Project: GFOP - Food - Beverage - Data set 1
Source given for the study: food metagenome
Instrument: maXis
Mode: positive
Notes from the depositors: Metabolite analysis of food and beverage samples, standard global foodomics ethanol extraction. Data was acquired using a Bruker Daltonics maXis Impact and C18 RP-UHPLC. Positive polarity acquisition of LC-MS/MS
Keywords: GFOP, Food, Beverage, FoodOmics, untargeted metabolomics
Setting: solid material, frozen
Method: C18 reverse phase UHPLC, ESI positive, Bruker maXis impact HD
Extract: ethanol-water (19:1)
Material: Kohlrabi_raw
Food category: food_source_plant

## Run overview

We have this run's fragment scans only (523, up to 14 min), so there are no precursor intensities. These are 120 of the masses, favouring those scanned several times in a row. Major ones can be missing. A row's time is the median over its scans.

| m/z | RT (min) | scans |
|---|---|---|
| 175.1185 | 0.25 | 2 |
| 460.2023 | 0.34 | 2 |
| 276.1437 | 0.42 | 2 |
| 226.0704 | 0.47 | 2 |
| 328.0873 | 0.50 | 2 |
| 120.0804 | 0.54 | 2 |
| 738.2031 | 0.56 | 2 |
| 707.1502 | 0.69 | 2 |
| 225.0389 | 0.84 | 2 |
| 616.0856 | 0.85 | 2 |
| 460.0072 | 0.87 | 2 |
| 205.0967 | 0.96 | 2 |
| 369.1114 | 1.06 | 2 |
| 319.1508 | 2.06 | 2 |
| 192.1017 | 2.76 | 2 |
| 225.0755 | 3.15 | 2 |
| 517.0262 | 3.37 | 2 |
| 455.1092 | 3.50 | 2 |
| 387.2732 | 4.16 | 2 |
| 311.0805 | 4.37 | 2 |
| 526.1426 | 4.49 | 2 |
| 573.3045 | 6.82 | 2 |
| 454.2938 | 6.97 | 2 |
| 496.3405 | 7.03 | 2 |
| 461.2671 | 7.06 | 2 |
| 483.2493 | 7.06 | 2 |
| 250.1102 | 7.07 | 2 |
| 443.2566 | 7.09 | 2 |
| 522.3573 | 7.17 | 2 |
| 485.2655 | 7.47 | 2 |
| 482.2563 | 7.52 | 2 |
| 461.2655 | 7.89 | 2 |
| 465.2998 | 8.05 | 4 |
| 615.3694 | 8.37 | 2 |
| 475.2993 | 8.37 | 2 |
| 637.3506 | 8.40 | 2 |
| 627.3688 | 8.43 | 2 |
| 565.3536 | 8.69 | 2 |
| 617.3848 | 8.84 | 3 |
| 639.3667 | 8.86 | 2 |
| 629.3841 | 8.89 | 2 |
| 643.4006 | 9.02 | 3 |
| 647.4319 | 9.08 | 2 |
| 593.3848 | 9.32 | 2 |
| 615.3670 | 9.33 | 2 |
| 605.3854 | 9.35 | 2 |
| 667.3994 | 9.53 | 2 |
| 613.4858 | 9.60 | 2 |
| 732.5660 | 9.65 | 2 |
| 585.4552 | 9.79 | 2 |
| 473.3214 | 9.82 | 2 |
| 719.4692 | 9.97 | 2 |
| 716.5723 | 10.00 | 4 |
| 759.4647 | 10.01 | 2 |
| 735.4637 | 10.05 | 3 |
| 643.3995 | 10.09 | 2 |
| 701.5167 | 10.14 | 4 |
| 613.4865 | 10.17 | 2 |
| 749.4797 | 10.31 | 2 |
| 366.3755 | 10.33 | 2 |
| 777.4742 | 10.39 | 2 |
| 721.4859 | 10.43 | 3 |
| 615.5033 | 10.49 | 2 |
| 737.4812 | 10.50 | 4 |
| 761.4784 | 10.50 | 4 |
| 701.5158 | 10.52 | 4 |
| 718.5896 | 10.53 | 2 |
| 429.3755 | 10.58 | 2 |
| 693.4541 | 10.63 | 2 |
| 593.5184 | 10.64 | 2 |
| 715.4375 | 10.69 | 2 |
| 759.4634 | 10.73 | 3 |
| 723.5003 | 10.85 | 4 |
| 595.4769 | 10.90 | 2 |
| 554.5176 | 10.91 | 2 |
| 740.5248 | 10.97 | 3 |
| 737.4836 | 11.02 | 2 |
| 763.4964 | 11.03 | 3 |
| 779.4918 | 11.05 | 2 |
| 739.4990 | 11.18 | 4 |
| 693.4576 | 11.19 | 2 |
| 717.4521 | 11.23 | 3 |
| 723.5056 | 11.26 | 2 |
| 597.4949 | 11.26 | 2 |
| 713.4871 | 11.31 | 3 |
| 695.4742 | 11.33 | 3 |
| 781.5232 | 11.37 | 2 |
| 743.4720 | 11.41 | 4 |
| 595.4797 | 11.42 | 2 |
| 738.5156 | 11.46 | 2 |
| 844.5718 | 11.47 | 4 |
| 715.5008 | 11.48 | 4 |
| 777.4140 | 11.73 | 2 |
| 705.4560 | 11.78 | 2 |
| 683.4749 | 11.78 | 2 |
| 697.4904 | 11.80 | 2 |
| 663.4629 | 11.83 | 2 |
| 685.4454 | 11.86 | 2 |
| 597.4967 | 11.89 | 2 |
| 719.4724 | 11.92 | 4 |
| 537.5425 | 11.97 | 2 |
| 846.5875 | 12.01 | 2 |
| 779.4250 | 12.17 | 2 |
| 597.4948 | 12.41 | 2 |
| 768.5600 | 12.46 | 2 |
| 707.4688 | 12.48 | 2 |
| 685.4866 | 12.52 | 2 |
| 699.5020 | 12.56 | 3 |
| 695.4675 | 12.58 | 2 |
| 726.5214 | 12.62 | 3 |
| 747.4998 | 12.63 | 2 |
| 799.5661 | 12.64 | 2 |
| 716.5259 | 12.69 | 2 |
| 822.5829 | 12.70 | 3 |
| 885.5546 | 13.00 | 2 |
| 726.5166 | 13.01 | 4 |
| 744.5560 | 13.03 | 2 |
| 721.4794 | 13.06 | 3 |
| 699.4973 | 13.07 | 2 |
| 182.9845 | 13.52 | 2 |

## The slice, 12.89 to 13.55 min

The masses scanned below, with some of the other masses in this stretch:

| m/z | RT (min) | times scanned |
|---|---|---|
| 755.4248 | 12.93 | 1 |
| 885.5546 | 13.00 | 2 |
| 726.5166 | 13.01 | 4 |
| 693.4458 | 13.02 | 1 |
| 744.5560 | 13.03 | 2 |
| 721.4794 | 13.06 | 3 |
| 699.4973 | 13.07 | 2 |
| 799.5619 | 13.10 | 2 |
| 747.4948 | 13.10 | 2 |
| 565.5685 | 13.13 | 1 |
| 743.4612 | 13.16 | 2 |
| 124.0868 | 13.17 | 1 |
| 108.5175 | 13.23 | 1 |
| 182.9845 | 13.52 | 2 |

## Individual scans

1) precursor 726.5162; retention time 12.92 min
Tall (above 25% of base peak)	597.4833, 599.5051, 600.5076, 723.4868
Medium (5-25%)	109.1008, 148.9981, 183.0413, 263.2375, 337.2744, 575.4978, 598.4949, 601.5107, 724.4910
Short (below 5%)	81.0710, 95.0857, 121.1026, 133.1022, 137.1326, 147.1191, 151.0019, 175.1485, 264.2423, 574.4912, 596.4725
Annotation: [M+H]+ of C41H73O8P; a weak lead is CCC=CCC=CCC=CCCCCCC(=O)OC(COC(=O)CCCCCCCCCC=CCCCCCCCC)COP(=O)(O)OCC or something close to it. The selected precursor is its M+1 isotope peak. (p = 0.51)

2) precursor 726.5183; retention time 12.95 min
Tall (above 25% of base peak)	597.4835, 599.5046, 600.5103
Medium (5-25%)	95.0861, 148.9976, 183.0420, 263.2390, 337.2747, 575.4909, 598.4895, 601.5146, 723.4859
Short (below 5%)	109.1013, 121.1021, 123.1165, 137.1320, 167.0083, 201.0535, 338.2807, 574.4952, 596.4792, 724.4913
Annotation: Best ion formula, uncertain: C41H74O8P+. The selected precursor is its M+1 isotope peak. (p = 0.69)

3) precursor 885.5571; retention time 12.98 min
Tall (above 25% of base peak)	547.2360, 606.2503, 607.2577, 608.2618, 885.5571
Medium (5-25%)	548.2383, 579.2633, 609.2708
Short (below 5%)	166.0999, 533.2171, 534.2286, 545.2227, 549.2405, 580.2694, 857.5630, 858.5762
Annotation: Likely formula C55H72N4O6 ([M+H]+, ion C55H73N4O6+). (p = 0.90).
Peak assignments:
  534.2286 = C34H32NO5+
  547.2360 = C33H31N4O4+
  579.2633 = C34H35N4O5+
  606.2503 = C35H34N4O6+•
  607.2577 = C35H35N4O6+
  609.2708 = C35H37N4O6+
  885.5571 = C55H73N4O6+ (precursor)

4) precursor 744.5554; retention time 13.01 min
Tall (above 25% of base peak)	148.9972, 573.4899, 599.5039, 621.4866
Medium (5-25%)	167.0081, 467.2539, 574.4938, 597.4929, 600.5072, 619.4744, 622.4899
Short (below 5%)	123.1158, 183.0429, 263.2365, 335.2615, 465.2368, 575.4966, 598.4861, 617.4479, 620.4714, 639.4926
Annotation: Best ion formula, uncertain: C41H79NO8P+. This ion alone may not settle the call. (p = 0.78).
Peak assignments:
  263.2365 = C18H31O+
  599.5039 = C39H67O4+
  621.4866 = C34H70O7P+

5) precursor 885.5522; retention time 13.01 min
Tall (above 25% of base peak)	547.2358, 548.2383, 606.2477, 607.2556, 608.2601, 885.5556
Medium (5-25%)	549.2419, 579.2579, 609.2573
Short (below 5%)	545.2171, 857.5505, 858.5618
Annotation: Likely formula C55H72N4O6 ([M+H]+, ion C55H73N4O6+). (p = 0.90). Class: Tetrapyrroles and derivatives.
Peak assignments:
  545.2171 = C33H29N4O4+
  547.2358 = C33H31N4O4+
  579.2579 = C34H35N4O5+
  606.2477 = C35H34N4O6+•
  607.2556 = C35H35N4O6+
  885.5556 = C55H73N4O6+ (precursor)

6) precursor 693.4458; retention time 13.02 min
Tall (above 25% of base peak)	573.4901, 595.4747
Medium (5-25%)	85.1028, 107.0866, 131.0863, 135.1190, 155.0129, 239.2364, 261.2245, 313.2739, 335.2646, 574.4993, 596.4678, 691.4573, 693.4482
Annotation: Best ion formula, uncertain: C37H67NaO8P+. This scan alone may not settle the call.

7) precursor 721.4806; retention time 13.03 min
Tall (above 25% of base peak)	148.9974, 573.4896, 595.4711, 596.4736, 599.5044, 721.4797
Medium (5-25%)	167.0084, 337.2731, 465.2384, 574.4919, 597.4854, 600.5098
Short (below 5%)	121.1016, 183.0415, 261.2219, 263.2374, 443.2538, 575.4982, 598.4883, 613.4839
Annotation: Likely formula C39H71O8P ([M+Na]+, ion C39H71NaO8P+). (p = 0.98). Class: Glycerophospholipids.
Peak assignments:
  148.9974 = C2H7NaO4P+
  167.0084 = C2H9NaO5P+
  465.2384 = C23H39NaO6P+
  573.4896 = C37H65O4+
  597.4854 = C37H66NaO4+
  599.5044 = C37H68NaO4+
  721.4797 = C39H71NaO8P+ (precursor)

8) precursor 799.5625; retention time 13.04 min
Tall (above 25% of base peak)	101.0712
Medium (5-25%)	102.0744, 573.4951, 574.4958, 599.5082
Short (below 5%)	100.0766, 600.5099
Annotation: Best ion formula, uncertain: C46H81NaO7P+. This ion alone may not settle the call.

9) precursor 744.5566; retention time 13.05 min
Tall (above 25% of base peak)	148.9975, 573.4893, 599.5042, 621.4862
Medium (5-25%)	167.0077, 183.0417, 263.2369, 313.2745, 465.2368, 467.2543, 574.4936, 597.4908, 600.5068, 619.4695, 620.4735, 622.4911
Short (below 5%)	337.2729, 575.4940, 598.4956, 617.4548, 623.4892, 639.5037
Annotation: Best ion formula, uncertain: C41H79NO8P+. This ion alone may not settle the call. (p = 0.84).
Peak assignments:
  183.0417 = C5H12O5P+
  263.2369 = C18H31O+
  313.2745 = C19H37O3+
  573.4893 = C37H65O4+
  597.4908 = C39H65O4+
  599.5042 = C39H67O4+
  619.4695 = C34H68O7P+
  621.4862 = C34H70O7P+

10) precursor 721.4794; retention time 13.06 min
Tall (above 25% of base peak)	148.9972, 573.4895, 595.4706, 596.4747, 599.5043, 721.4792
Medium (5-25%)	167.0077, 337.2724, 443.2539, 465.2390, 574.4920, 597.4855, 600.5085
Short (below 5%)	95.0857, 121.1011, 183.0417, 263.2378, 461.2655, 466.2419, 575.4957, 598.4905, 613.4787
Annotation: Likely formula C39H71O8P ([M+Na]+, ion C39H71NaO8P+). (p = 0.98). Class: Glycerophospholipids.
Peak assignments:
  121.1011 = C9H13+
  148.9972 = C2H7NaO4P+
  167.0077 = C2H9NaO5P+
  465.2390 = C23H39NaO6P+
  573.4895 = C37H65O4+
  597.4855 = C37H66NaO4+
  599.5043 = C37H68NaO4+
  721.4792 = C39H71NaO8P+ (precursor)

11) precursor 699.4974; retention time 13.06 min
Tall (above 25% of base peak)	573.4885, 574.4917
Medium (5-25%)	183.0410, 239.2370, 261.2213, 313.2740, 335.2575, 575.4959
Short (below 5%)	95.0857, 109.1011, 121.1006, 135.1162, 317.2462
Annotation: Elutes with scan 7, and the two masses fit one molecule, C39H71O8P, as [M+Na]+ there and [M+H]+ here. [M+H]+ of C39H71O8P; a weak lead is CCC=CCC=CCC=CCCCCCCCC(=O)OC(COC(=O)CCCCCCCCCCCCCCC)COP(=O)(O)OCC or something close to it. (p = 0.68). Class: Glycerophospholipids.
Peak assignments:
  183.0410 = C5H12O5P+
  239.2370 = C16H31O+
  261.2213 = C18H29O+
  313.2740 = C19H37O3+
  317.2462 = C21H33O2+
  335.2575 = C21H35O3+
  573.4885 = C37H65O4+

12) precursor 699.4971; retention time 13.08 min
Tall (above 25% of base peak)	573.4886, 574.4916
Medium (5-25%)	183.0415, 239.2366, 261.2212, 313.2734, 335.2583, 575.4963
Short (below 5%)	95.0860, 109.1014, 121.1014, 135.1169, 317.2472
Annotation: Comes out with scan 7, and together they fit one molecule, C39H71O8P, as [M+Na]+ there and [M+H]+ here. [M+H]+ of C39H71O8P; a weak lead is CCC=CCC=CCC=CCCCCCCCC(=O)OC(COC(=O)CCCCCCCCCCCCCCC)COP(=O)(O)OCC or something close to it. (p = 0.68).
Peak assignments:
  183.0415 = C5H12O5P+
  239.2366 = C16H31O+
  261.2212 = C18H29O+
  313.2734 = C19H37O3+
  317.2472 = C21H33O2+
  335.2583 = C21H35O3+
  573.4886 = C37H65O4+

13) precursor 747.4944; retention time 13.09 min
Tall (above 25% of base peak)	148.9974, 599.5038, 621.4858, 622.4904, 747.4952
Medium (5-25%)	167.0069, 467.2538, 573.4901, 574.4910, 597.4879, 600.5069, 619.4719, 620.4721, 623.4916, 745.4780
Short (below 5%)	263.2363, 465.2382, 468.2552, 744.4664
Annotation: [M+Na]+ of C41H73O8P; a weak lead is CCCCCC=CCC=CCCCCCCCC(=O)OCC(COP(=O)(O)OCC)OC(=O)CCCCCCCC=CCC=CCCCCC or something close to it. (p = 0.51). Class: Glycerophospholipids.
Peak assignments:
  148.9974 = C2H7NaO4P+
  167.0069 = C2H9NaO5P+
  263.2363 = C18H31O+
  573.4901 = C37H65O4+
  747.4952 = C41H73NaO8P+ (precursor)

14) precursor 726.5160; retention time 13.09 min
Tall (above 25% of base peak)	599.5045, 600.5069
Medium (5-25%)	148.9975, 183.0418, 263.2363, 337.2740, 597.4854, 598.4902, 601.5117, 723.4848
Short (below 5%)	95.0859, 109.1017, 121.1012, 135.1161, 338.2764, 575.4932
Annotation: [M+H]+ of C41H73O8P; a weak lead is CCC=CCC=CCC=CCCCCCC(=O)OC(COC(=O)CCCCCCCCCC=CCCCCCCCC)COP(=O)(O)OCC or something close to it. The selected precursor is its M+1 isotope peak. (p = 0.51)

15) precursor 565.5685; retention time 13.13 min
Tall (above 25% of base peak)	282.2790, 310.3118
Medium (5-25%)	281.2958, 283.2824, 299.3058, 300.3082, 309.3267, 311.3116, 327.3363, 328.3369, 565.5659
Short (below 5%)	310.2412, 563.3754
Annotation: [M+H]+ of C36H72N2O2; a weak lead is N-[2-(hexadecanoylamino)ethyl]octadecanamide, CCCCCCCCCCCCCCCCCC(=O)NCCNC(=O)CCCCCCCCCCCCCCC or something close to it. (p = 0.64). Class: Fatty Acyls.
Peak assignments:
  281.2958 = C18H37N2+
  282.2790 = C18H36NO+
  299.3058 = C18H39N2O+
  309.3267 = C20H41N2+
  310.3118 = C20H40NO+
  327.3363 = C20H43N2O+
  565.5659 = C36H73N2O2+ (precursor)

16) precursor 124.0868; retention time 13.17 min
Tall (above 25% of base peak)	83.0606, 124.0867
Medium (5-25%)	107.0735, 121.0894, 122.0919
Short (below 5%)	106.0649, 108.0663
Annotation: The ion is C6H10N3+.

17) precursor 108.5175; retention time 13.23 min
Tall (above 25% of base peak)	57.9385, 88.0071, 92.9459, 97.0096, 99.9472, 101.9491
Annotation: Likely inorganic or metal-containing ion. This scan alone may not settle the call. (p = 0.78)

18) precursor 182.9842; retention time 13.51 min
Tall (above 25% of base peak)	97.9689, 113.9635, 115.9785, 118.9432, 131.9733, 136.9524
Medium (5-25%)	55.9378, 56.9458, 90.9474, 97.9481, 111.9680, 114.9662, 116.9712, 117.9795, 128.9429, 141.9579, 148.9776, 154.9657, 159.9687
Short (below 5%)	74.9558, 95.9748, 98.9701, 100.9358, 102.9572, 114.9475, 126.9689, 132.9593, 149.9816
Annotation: Likely inorganic or metal-containing ion. (p = 0.80)

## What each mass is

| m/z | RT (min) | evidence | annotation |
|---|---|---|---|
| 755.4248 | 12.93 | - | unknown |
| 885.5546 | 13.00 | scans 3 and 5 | probably C55H72N4O6 [M+H]+ |
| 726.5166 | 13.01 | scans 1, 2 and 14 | perhaps an isotope peak of C41H74O8P+ |
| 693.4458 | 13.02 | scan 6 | tentatively C37H67NaO8P+ |
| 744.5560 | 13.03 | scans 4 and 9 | tentatively C41H79NO8P+ |
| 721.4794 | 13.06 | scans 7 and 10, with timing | probably [M+Na]+ of the molecule that gives 699.4973 (C39H71O8P) |
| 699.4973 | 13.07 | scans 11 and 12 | tentatively CCC=CCC=CCC=CCCCCCCCC(=O)OC(COC(=O)CCCCCCCCCCCCCCC)COP(=O)(O)OCC or an isomer, C39H71O8P [M+H]+ |
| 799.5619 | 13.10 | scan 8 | tentatively C46H81NaO7P+ |
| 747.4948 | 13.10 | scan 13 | tentatively CCCCCC=CCC=CCCCCCCCC(=O)OCC(COP(=O)(O)OCC)OC(=O)CCCCCCCC=CCC=CCCCCC or an isomer, C41H73O8P [M+Na]+ |
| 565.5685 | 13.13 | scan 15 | tentatively N-[2-(hexadecanoylamino)ethyl]octadecanamide or an isomer, C36H72N2O2 [M+H]+, usually a lab contaminant |
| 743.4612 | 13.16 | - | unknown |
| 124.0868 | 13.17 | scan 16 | probably C6H10N3+ |
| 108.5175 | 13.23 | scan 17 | probably an inorganic or metal-containing ion |
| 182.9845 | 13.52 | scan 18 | probably an inorganic or metal-containing ion |

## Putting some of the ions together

- At 13.07 min, 2 masses probably come from one molecule, tentatively CCC=CCC=CCC=CCCCCCCCC(=O)OC(COC(=O)CCCCCCCCCCCCCCC)COP(=O)(O)OCC or an isomer (C39H71O8P): 699.4973 [M+H]+ and 721.4794 [M+Na]+.